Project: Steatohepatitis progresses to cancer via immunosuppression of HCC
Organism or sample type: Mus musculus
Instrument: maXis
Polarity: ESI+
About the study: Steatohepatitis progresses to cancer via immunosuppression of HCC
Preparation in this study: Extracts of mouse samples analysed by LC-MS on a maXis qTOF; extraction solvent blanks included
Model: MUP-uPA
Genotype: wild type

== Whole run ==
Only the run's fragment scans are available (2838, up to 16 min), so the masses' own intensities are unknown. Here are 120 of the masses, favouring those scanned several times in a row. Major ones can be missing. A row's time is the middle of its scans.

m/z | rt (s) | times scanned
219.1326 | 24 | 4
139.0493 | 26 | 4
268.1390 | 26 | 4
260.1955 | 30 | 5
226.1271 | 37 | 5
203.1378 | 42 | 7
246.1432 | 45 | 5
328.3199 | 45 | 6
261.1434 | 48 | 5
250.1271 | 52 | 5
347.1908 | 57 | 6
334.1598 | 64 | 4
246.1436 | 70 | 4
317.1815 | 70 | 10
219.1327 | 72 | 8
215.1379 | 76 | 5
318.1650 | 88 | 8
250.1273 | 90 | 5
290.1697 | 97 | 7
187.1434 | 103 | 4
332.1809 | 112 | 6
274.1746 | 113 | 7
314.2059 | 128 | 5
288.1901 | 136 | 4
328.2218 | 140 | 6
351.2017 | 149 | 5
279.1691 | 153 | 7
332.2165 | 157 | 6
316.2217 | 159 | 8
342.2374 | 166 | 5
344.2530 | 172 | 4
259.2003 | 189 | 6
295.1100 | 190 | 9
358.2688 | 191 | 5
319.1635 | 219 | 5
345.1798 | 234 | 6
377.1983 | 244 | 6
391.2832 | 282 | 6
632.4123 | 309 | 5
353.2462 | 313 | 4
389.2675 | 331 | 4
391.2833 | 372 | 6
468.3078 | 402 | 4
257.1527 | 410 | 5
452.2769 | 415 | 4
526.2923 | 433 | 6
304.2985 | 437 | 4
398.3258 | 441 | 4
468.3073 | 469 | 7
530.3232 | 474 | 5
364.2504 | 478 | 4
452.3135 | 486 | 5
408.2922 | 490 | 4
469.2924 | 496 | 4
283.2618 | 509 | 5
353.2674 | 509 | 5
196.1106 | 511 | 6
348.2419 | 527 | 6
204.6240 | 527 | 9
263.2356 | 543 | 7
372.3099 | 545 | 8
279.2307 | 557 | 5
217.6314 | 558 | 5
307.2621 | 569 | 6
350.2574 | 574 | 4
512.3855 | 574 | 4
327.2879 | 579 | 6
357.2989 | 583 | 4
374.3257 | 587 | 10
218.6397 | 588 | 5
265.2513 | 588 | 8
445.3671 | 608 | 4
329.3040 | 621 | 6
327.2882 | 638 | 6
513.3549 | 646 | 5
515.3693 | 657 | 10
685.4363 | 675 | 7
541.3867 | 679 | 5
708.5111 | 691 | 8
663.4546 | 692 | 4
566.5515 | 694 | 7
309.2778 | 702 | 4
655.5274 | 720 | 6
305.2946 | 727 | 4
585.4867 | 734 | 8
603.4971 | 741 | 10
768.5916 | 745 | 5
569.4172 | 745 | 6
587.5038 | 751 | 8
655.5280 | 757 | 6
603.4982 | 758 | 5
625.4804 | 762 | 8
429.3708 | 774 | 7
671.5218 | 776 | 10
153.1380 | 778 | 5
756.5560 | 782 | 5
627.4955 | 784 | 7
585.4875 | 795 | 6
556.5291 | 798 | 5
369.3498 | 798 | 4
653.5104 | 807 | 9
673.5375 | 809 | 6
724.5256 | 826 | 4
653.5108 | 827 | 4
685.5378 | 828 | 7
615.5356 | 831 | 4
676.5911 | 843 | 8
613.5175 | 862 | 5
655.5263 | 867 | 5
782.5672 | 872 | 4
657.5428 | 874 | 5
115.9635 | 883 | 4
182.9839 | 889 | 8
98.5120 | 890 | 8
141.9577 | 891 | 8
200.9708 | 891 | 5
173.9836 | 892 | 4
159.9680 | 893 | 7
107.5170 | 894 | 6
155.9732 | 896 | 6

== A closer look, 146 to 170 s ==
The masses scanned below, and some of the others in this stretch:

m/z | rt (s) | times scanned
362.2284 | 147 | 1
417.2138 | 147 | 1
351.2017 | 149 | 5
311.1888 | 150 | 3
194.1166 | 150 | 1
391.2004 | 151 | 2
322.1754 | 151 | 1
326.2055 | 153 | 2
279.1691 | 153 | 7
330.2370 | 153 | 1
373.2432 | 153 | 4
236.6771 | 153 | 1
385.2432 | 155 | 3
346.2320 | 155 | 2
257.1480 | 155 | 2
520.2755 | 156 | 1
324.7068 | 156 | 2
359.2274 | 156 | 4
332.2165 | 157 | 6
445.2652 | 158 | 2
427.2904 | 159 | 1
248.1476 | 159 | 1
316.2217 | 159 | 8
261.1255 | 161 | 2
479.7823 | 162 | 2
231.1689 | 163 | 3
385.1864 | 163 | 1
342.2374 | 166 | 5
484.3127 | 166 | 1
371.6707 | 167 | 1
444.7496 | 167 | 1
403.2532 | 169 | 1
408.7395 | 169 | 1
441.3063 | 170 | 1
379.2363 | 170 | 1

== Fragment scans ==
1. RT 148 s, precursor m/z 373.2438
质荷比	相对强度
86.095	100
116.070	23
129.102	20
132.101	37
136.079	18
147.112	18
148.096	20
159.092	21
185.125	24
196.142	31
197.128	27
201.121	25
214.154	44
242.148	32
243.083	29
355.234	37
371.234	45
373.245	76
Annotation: Ion formula probably C17H33N4O5+. Estimated probability 0.79.
Peak formulas, by exact mass: 373.245 = C17H33N4O5+ precursor; 355.234 = C17H31N4O4+ loss of H2O; 242.148 = C11H20N3O3+; 214.154 = C10H20N3O2+; 201.121 = C9H17N2O3+; 197.128 = C10H17N2O2+; 196.142 = C10H18N3O+; 159.092 = C10H11N2+; 148.096 = C6H14NO3+; 147.112 = C6H15N2O2+; 132.101 = C6H14NO2+; 129.102 = C6H13N2O+; 116.070 = C5H10NO2+; 86.095 = C5H12N+

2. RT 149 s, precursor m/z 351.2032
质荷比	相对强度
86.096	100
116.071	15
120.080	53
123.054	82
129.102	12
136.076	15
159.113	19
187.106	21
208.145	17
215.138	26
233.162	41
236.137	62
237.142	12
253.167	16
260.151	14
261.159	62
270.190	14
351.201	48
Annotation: Ion C17H27N4O4+, likely [M+H]+ of C17H26N4O4; structure open. A better scan would help confirm this. Estimated probability 0.73.
Peak formulas, by exact mass: 351.201 = C17H27N4O4+ precursor; 261.159 = C15H21N2O2+ loss of C2H6N2O2; 236.137 = C12H18N3O2+; 215.138 = C10H19N2O3+; 187.106 = C8H15N2O3+; 159.113 = C7H15N2O2+; 136.076 = C8H10NO+; 129.102 = C6H13N2O+; 123.054 = C6H7N2O+; 120.080 = C8H10N+; 116.071 = C5H10NO2+; 86.096 = C5H12N+

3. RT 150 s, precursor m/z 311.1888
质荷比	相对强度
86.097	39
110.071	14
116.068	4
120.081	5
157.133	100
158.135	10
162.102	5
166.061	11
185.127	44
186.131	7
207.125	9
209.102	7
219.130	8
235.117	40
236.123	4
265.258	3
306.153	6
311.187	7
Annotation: Fragments with one fitting formula: 120.081 C8H10N+, 86.097 C5H12N+. Commonly read as 86.097 (leucine or isoleucine immonium), though other structures fit.

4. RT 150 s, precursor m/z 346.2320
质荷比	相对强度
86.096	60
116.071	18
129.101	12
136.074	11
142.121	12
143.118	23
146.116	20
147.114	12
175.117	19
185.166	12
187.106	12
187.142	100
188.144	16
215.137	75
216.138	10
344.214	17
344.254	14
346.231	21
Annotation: Ion C16H32N3O5+, likely [M+H]+ of C16H31N3O5; structure open. A better scan would help confirm this. Estimated probability 0.89.
Peak formulas, by exact mass: 346.231 = C16H32N3O5+ precursor; 215.137 = C10H19N2O3+; 187.142 = C9H19N2O2+; 187.106 = C8H15N2O3+; 185.166 = C10H21N2O+; 146.116 = C7H16NO2+; 143.118 = C7H15N2O+; 142.121 = C8H16NO+; 136.074 = C8H10NO+; 129.101 = C6H13N2O+; 116.071 = C5H10NO2+; 86.096 = C5H12N+

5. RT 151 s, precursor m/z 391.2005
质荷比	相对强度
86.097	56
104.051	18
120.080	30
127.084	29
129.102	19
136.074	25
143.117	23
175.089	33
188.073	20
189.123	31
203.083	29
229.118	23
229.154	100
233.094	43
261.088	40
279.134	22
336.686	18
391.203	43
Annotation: Ion C16H31N4O5S+, likely [M+H]+ of C16H30N4O5S; structure open. Estimated probability 0.74.
Ranked candidates for C16H30N4O5S [M+H]+: CCC(C)C(NC(=O)CNC(=O)C(CCSC)NC(=O)C(C)N)C(=O)O (in silico): 6%; CCC(C)C(NC(=O)CNC(=O)C(CCSC)NC(=O)CCN)C(=O)O: 6%; none of these: 88%
Peak formulas, by exact mass: 391.203 = C16H31N4O5S+ precursor; 261.088 = C10H17N2O4S+; 233.094 = C9H17N2O3S+; 229.154 = C11H21N2O3+; 229.118 = C10H17N2O4+; 189.123 = C8H17N2O3+; 188.073 = C8H14NO2S+; 175.089 = C7H15N2OS+; 143.117 = C7H15N2O+; 129.102 = C6H13N2O+; 120.080 = C8H10N+; 104.051 = C4H10NS+; 86.097 = C5H12N+

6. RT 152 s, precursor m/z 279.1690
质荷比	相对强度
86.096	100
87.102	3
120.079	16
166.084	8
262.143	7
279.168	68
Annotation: Likely H-Ile-Phe, CCC(C)C(N)C(=O)NC(Cc1ccccc1)C(=O)O or a close isomer (C15H22N2O3, [M+H]+). Estimated probability 0.71. Likely class: Carboxylic acids and derivatives.
Ranked candidates for C15H22N2O3 [M+H]+: H-Ile-Phe, CCC(C)C(N)C(=O)NC(Cc1ccccc1)C(=O)O: 34%; H-Leu-Phe-OH, CC(C)CC(N)C(=O)NC(Cc1ccccc1)C(=O)O: 22%; none of these: 44%
Peak formulas, by exact mass: 279.168 = C15H23N2O3+ precursor; 262.143 = C15H20NO3+ loss of NH3; 166.084 = C9H12NO2+; 120.079 = C8H10N+; 86.096 = C5H12N+

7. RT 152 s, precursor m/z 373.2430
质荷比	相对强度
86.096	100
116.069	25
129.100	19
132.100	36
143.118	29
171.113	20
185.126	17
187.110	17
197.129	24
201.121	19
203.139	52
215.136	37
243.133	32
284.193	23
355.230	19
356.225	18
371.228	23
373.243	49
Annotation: Ion formula probably C17H33N4O5+. A better scan would help confirm this. Estimated probability 0.85.
Ranked candidates for C17H32N4O5 [M+H]+: Leu-Gln-Leu, CC(C)CC(N)C(=O)NC(CCC(N)=O)C(=O)NC(CC(C)C)C(=O)O: 8%; Leu-Gln-Ile, CCC(C)C(NC(=O)C(CCC(N)=O)NC(=O)C(N)CC(C)C)C(=O)O: 5%; Gln-Ile-Leu, CCC(C)C(NC(=O)C(N)CCC(N)=O)C(=O)NC(CC(C)C)C(=O)O: 4%; none of these: 83%
Peak formulas, by exact mass: 373.243 = C17H33N4O5+ precursor; 355.230 = C17H31N4O4+ loss of H2O; 243.133 = C11H19N2O4+; 215.136 = C10H19N2O3+; 203.139 = C9H19N2O3+; 201.121 = C9H17N2O3+; 197.129 = C10H17N2O2+; 171.113 = C8H15N2O2+; 143.118 = C7H15N2O+; 132.100 = C6H14NO2+; 129.100 = C6H13N2O+; 86.096 = C5H12N+

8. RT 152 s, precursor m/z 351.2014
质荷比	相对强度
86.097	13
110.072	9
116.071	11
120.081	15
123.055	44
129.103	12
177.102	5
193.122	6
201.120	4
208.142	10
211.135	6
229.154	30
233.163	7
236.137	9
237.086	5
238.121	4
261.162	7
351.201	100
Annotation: Ion formula probably C17H27N4O4+. Estimated probability 0.51.
Peak formulas, by exact mass: 351.201 = C17H27N4O4+ precursor; 238.121 = C16H16NO+; 237.086 = C11H13N2O4+; 236.137 = C12H18N3O2+; 233.163 = C14H21N2O+; 229.154 = C11H21N2O3+; 208.142 = C11H18N3O+; 193.122 = C12H17O2+; 177.102 = C10H13N2O+; 129.103 = C6H13N2O+; 123.055 = C6H7N2O+; 120.081 = C8H10N+; 116.071 = C5H10NO2+; 86.097 = C5H12N+

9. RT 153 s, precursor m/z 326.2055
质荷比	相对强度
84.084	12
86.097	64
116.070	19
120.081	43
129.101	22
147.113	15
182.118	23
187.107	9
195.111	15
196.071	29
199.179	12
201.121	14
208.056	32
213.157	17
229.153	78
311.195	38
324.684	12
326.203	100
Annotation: Ion C16H28N3O4+, likely [M+H]+ of C16H27N3O4; structure open. A better scan would help confirm this. Estimated probability 0.75.
Ranked candidates for C16H27N3O4 [M+H]+: Pro-Pro-Ile, CCC(C)C(NC(=O)C1CCCN1C(=O)C1CCCN1)C(=O)O: 16%; CC(C)C(NC(=O)C1CCN(C(=O)C2CCCN2)CC1)C(=O)O: 4%; Ile-Pro-Pro, CCC(C)C(N)C(=O)N1CCCC1C(=O)N1CCCC1C(=O)O: 4%; Pro-Ile-Pro, CCC(C)C(NC(=O)C1CCCN1)C(=O)N1CCCC1C(=O)O: 3%; Pro-Pro-Leu, CC(C)CC(NC(=O)C1CCCN1C(=O)C1CCCN1)C(=O)O: 3%; none of these: 70%
Peak formulas, by exact mass: 326.203 = C16H28N3O4+ precursor; 229.153 = C11H21N2O3+ loss of C5H7NO; 213.157 = C11H21N2O2+; 201.121 = C9H17N2O3+; 199.179 = C11H23N2O+; 196.071 = C8H10N3O3+; 195.111 = C10H15N2O2+; 187.107 = C8H15N2O3+; 182.118 = C10H16NO2+; 147.113 = C6H15N2O2+; 129.101 = C6H13N2O+; 120.081 = C8H10N+; 116.070 = C5H10NO2+; 86.097 = C5H12N+

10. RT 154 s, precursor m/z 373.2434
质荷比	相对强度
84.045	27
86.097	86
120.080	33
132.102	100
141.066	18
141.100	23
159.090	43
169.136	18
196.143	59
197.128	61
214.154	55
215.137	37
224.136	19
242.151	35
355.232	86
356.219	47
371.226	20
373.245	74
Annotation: Ion C17H33N4O5+, likely [M+H]+ of C17H32N4O5; structure open. Estimated probability 0.97.
Ranked candidates for C17H32N4O5 [M+H]+: Gln-Leu-Leu, CC(C)CC(NC(=O)C(CC(C)C)NC(=O)C(N)CCC(N)=O)C(=O)O: 6%; Gln-Ile-Leu, CCC(C)C(NC(=O)C(N)CCC(N)=O)C(=O)NC(CC(C)C)C(=O)O: 4%; Gln-Leu-Ile, CCC(C)C(NC(=O)C(CC(C)C)NC(=O)C(N)CCC(N)=O)C(=O)O: 3%; none of these: 87%
Peak formulas, by exact mass: 373.245 = C17H33N4O5+ precursor; 356.219 = C17H30N3O5+ loss of NH3; 355.232 = C17H31N4O4+ loss of H2O; 215.137 = C10H19N2O3+; 214.154 = C10H20N3O2+; 197.128 = C10H17N2O2+; 196.143 = C10H18N3O+; 159.090 = C10H11N2+; 141.066 = C6H9N2O2+; 132.102 = C6H14NO2+; 120.080 = C8H10N+; 86.097 = C5H12N+; 84.045 = C4H6NO+

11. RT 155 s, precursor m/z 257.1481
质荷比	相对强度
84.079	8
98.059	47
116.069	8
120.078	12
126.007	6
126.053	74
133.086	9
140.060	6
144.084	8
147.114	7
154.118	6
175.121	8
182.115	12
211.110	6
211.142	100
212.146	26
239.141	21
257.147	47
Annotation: Ion C12H21N2O4+, likely [M+H]+ of C12H20N2O4; structure open. Estimated probability 0.82. Likely class: Carboxylic acids and derivatives.
Ranked candidates for C12H20N2O4 [M+H]+: CCC(C)C(NC(=O)C1CCCN1C=O)C(=O)O (in silico): 9%; CCC(C)C(NC(=O)CN1CCCC1=O)C(=O)O: 7%; CCC(C)C(NC(=O)C1CCC(=O)N1C)C(=O)O: 5%; CC(C)CC(NC(=O)C1CCCN1C=O)C(=O)O (in silico): 3%; none of these: 76%
Peak formulas, by exact mass: 257.147 = C12H21N2O4+ precursor; 211.142 = C11H19N2O2+ loss of CH2O2; 175.121 = C11H15N2+; 147.114 = C6H15N2O2+; 133.086 = C6H13O3+; 126.053 = C6H8NO2+; 116.069 = C5H10NO2+; 98.059 = C5H8NO+

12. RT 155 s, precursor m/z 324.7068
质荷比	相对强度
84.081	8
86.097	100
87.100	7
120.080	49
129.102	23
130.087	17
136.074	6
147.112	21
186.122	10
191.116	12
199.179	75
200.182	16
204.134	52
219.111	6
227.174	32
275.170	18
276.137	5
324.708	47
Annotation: Fragments with one fitting formula: 86.097 C5H12N+, 84.081 C5H10N+. Commonly read as 86.097 (leucine or isoleucine immonium), though other structures fit.

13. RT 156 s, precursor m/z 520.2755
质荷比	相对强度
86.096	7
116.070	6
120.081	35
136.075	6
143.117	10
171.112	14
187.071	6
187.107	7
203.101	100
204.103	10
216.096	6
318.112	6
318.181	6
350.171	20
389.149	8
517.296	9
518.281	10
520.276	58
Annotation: Ion C25H38N5O7+, likely [M+H]+ of C25H37N5O7; structure open. Estimated probability 0.93. Likely class: Polypeptides.
Peak formulas, by exact mass: 520.276 = C25H38N5O7+ precursor; 216.096 = C8H14N3O4+; 203.101 = C8H15N2O4+; 187.107 = C8H15N2O3+; 187.071 = C7H11N2O4+; 171.112 = C8H15N2O2+; 143.117 = C7H15N2O+; 136.075 = C8H10NO+; 120.081 = C8H10N+; 116.070 = C5H10NO2+; 86.096 = C5H12N+

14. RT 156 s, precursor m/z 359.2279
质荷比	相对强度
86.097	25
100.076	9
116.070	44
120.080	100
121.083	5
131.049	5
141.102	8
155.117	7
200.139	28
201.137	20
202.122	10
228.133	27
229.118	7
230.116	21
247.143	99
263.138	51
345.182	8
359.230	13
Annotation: Ion formula probably C16H31N4O5+. Estimated probability 0.59.
Peak formulas, by exact mass: 359.230 = C16H31N4O5+ precursor; 263.138 = C14H19N2O3+; 247.143 = C14H19N2O2+; 230.116 = C14H16NO2+; 229.118 = C10H17N2O4+; 228.133 = C10H18N3O3+; 202.122 = C13H16NO+; 201.137 = C13H17N2+; 200.139 = C9H18N3O2+; 155.117 = C8H15N2O+; 141.102 = C7H13N2O+; 131.049 = C9H7O+; 120.080 = C8H10N+; 116.070 = C5H10NO2+; 100.076 = C5H10NO+; 86.097 = C5H12N+

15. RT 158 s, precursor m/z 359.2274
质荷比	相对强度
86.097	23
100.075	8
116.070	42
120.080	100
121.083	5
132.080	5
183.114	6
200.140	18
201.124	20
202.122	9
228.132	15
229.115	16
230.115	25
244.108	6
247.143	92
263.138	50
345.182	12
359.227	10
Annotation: Ion formula probably C16H31N4O5+. Estimated probability 0.59.
Peak formulas, by exact mass: 359.227 = C16H31N4O5+ precursor; 263.138 = C14H19N2O3+; 247.143 = C14H19N2O2+; 230.115 = C14H16NO2+; 228.132 = C10H18N3O3+; 202.122 = C13H16NO+; 201.124 = C9H17N2O3+; 200.140 = C9H18N3O2+; 183.114 = C14H15+; 132.080 = C9H10N+; 120.080 = C8H10N+; 116.070 = C5H10NO2+; 100.075 = C5H10NO+; 86.097 = C5H12N+

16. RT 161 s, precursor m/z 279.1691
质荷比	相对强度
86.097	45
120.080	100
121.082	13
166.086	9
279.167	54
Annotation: Tentatively H-Phe-Leu-OH, CC(C)CC(NC(=O)C(N)Cc1ccccc1)C(=O)O or a related isomer (C15H22N2O3, [M+H]+). Estimated probability 0.54. Likely class: Carboxylic acids and derivatives.
Peak formulas, by exact mass: 279.167 = C15H23N2O3+ precursor; 166.086 = C9H12NO2+; 120.080 = C8H10N+; 86.097 = C5H12N+

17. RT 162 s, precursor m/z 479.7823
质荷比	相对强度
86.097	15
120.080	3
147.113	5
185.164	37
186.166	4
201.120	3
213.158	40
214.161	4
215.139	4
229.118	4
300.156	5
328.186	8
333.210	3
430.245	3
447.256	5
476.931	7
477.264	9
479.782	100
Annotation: Fragments with one fitting formula: 86.097 C5H12N+. Commonly read as 86.097 (leucine or isoleucine immonium), though other structures fit.

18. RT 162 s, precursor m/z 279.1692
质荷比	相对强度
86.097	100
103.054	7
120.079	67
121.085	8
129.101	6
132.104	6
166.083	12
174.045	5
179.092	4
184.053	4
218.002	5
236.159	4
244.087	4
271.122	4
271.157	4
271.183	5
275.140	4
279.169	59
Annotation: Tentatively H-Ile-Phe, CCC(C)C(N)C(=O)NC(Cc1ccccc1)C(=O)O or a related isomer (C15H22N2O3, [M+H]+). Estimated probability 0.70. Likely class: Carboxylic acids and derivatives.
Ranked candidates for C15H22N2O3 [M+H]+: H-Ile-Phe, CCC(C)C(N)C(=O)NC(Cc1ccccc1)C(=O)O: 33%; H-Leu-Phe-OH, CC(C)CC(N)C(=O)NC(Cc1ccccc1)C(=O)O: 22%; none of these: 45%
Peak formulas, by exact mass: 279.169 = C15H23N2O3+ precursor; 129.101 = C6H13N2O+; 120.079 = C8H10N+; 103.054 = C8H7+; 86.097 = C5H12N+

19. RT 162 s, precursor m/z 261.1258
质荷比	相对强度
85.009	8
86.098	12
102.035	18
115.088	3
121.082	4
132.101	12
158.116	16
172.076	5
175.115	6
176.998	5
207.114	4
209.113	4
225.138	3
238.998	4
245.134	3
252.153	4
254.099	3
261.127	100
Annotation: Ion formula probably C11H21N2O3S+. A better scan would help confirm this.

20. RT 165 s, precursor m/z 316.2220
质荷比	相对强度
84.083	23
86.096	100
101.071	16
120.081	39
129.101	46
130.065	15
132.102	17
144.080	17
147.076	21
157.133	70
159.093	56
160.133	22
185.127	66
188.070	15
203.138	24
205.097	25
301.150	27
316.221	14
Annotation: Ion C15H30N3O4+, likely [M+H]+ of C15H29N3O4; structure open. Estimated probability 0.89.
Peak formulas, by exact mass: 316.221 = C15H30N3O4+ precursor; 203.138 = C9H19N2O3+; 185.127 = C9H17N2O2+; 160.133 = C8H18NO2+; 159.093 = C10H11N2+; 157.133 = C8H17N2O+; 147.076 = C5H11N2O3+; 144.080 = C10H10N+; 132.102 = C6H14NO2+; 130.065 = C9H8N+; 129.101 = C6H13N2O+; 120.081 = C8H10N+; 101.071 = C4H9N2O+; 86.096 = C5H12N+

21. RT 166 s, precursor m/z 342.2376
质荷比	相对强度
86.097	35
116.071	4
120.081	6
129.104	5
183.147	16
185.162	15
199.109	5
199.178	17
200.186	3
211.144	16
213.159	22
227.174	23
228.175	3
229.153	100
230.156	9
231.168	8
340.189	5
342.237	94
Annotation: Tentatively diprotin A, CCC(C)C(N)C(=O)N1CCCC1C(=O)NC(C(=O)O)C(C)CC or a related isomer (C17H31N3O4, [M+H]+). Estimated probability 0.61. Likely class: Carboxylic acids and derivatives.
Ranked candidates for C17H31N3O4 [M+H]+: diprotin A, CCC(C)C(N)C(=O)N1CCCC1C(=O)NC(C(=O)O)C(C)CC: 16%; none of these: 84%
Peak formulas, by exact mass: 342.237 = C17H32N3O4+ precursor; 231.168 = C11H23N2O3+; 229.153 = C11H21N2O3+; 227.174 = C12H23N2O2+; 213.159 = C11H21N2O2+; 211.144 = C11H19N2O2+; 199.178 = C11H23N2O+; 199.109 = C14H15O+; 183.147 = C10H19N2O+; 120.081 = C8H10N+; 86.097 = C5H12N+

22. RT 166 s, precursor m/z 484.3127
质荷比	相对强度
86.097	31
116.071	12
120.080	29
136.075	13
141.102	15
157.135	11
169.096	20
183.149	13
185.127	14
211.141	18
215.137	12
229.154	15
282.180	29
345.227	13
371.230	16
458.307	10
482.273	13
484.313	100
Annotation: Ion C23H42N5O6+, likely [M+H]+ of C23H41N5O6; structure open. Estimated probability 0.91. Likely class: Polypeptides.
Peak formulas, by exact mass: 484.313 = C23H42N5O6+ precursor; 345.227 = C18H33O6+; 282.180 = C14H24N3O3+; 229.154 = C11H21N2O3+; 215.137 = C10H19N2O3+; 211.141 = C6H19N4O4+; 185.127 = C9H17N2O2+; 183.149 = C10H19N2O+; 169.096 = C8H13N2O2+; 141.102 = C7H13N2O+; 136.075 = C8H10NO+; 120.080 = C8H10N+; 116.071 = C5H10NO2+; 86.097 = C5H12N+

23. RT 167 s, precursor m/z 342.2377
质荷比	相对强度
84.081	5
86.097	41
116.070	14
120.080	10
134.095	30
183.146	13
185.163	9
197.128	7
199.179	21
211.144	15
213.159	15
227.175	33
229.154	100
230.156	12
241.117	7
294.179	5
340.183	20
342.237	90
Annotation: Likely diprotin A, CCC(C)C(N)C(=O)N1CCCC1C(=O)NC(C(=O)O)C(C)CC or a close isomer (C17H31N3O4, [M+H]+). Estimated probability 0.89. Likely class: Carboxylic acids and derivatives.
Ranked candidates for C17H31N3O4 [M+H]+: diprotin A, CCC(C)C(N)C(=O)N1CCCC1C(=O)NC(C(=O)O)C(C)CC: 31%; Leu-Pro-Ile, CCC(C)C(NC(=O)C1CCCN1C(=O)C(N)CC(C)C)C(=O)O: 6%; Ile-Pro-Leu, CCC(C)C(N)C(=O)N1CCCC1C(=O)NC(CC(C)C)C(=O)O: 4%; Leu-Pro-Leu, CC(C)CC(N)C(=O)N1CCCC1C(=O)NC(CC(C)C)C(=O)O: 3%; none of these: 56%
Peak formulas, by exact mass: 342.237 = C17H32N3O4+ precursor; 294.179 = C15H24N3O3+; 241.117 = C11H17N2O4+; 229.154 = C11H21N2O3+; 227.175 = C12H23N2O2+; 213.159 = C11H21N2O2+; 211.144 = C11H19N2O2+; 199.179 = C11H23N2O+; 197.128 = C10H17N2O2+; 185.163 = C10H21N2O+; 134.095 = C9H12N+; 120.080 = C8H10N+; 116.070 = C5H10NO2+; 86.097 = C5H12N+; 84.081 = C5H10N+

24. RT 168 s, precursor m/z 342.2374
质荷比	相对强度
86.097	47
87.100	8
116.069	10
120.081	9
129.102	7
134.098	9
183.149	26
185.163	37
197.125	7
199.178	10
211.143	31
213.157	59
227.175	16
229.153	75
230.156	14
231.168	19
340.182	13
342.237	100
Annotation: Tentatively diprotin A, CCC(C)C(N)C(=O)N1CCCC1C(=O)NC(C(=O)O)C(C)CC or a related isomer (C17H31N3O4, [M+H]+). Estimated probability 0.60. Likely class: Carboxylic acids and derivatives.
Ranked candidates for C17H31N3O4 [M+H]+: diprotin A, CCC(C)C(N)C(=O)N1CCCC1C(=O)NC(C(=O)O)C(C)CC: 15%; none of these: 85%
Peak formulas, by exact mass: 342.237 = C17H32N3O4+ precursor; 231.168 = C11H23N2O3+; 229.153 = C11H21N2O3+; 227.175 = C12H23N2O2+; 213.157 = C11H21N2O2+; 211.143 = C11H19N2O2+; 199.178 = C11H23N2O+; 185.163 = C10H21N2O+; 183.149 = C10H19N2O+; 129.102 = C6H13N2O+; 120.081 = C8H10N+; 116.069 = C5H10NO2+; 86.097 = C5H12N+

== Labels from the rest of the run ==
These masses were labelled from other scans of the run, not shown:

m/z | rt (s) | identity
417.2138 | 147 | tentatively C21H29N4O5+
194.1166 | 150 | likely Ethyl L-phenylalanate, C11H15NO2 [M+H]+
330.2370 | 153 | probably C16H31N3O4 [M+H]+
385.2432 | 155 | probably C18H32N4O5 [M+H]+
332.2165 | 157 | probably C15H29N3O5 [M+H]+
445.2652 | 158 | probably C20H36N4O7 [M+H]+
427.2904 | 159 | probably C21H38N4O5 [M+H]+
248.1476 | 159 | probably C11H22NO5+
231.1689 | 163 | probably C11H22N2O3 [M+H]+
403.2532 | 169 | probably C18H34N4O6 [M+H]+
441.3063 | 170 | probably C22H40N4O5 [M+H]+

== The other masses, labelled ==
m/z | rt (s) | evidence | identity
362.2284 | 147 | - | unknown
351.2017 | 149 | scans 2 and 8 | probably C17H26N4O4 [M+H]+
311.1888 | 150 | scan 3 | unknown
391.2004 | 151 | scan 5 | probably C16H30N4O5S [M+H]+
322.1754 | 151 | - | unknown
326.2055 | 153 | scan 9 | probably C16H27N3O4 [M+H]+
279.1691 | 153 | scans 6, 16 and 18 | likely H-Ile-Phe or an isomer, C15H22N2O3 [M+H]+
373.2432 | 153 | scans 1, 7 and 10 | probably C17H32N4O5 [M+H]+
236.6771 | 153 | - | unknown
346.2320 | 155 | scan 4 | probably C16H31N3O5 [M+H]+
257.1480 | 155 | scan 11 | probably C12H20N2O4 [M+H]+
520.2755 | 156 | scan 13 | probably C25H37N5O7 [M+H]+
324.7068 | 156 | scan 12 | unknown
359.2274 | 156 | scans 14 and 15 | tentatively C16H31N4O5+
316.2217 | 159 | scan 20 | probably C15H29N3O4 [M+H]+
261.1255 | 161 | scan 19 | tentatively C11H21N2O3S+
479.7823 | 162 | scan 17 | unknown
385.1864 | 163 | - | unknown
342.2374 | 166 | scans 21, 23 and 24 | likely diprotin A or an isomer, C17H31N3O4 [M+H]+
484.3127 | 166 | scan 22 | probably C23H41N5O6 [M+H]+
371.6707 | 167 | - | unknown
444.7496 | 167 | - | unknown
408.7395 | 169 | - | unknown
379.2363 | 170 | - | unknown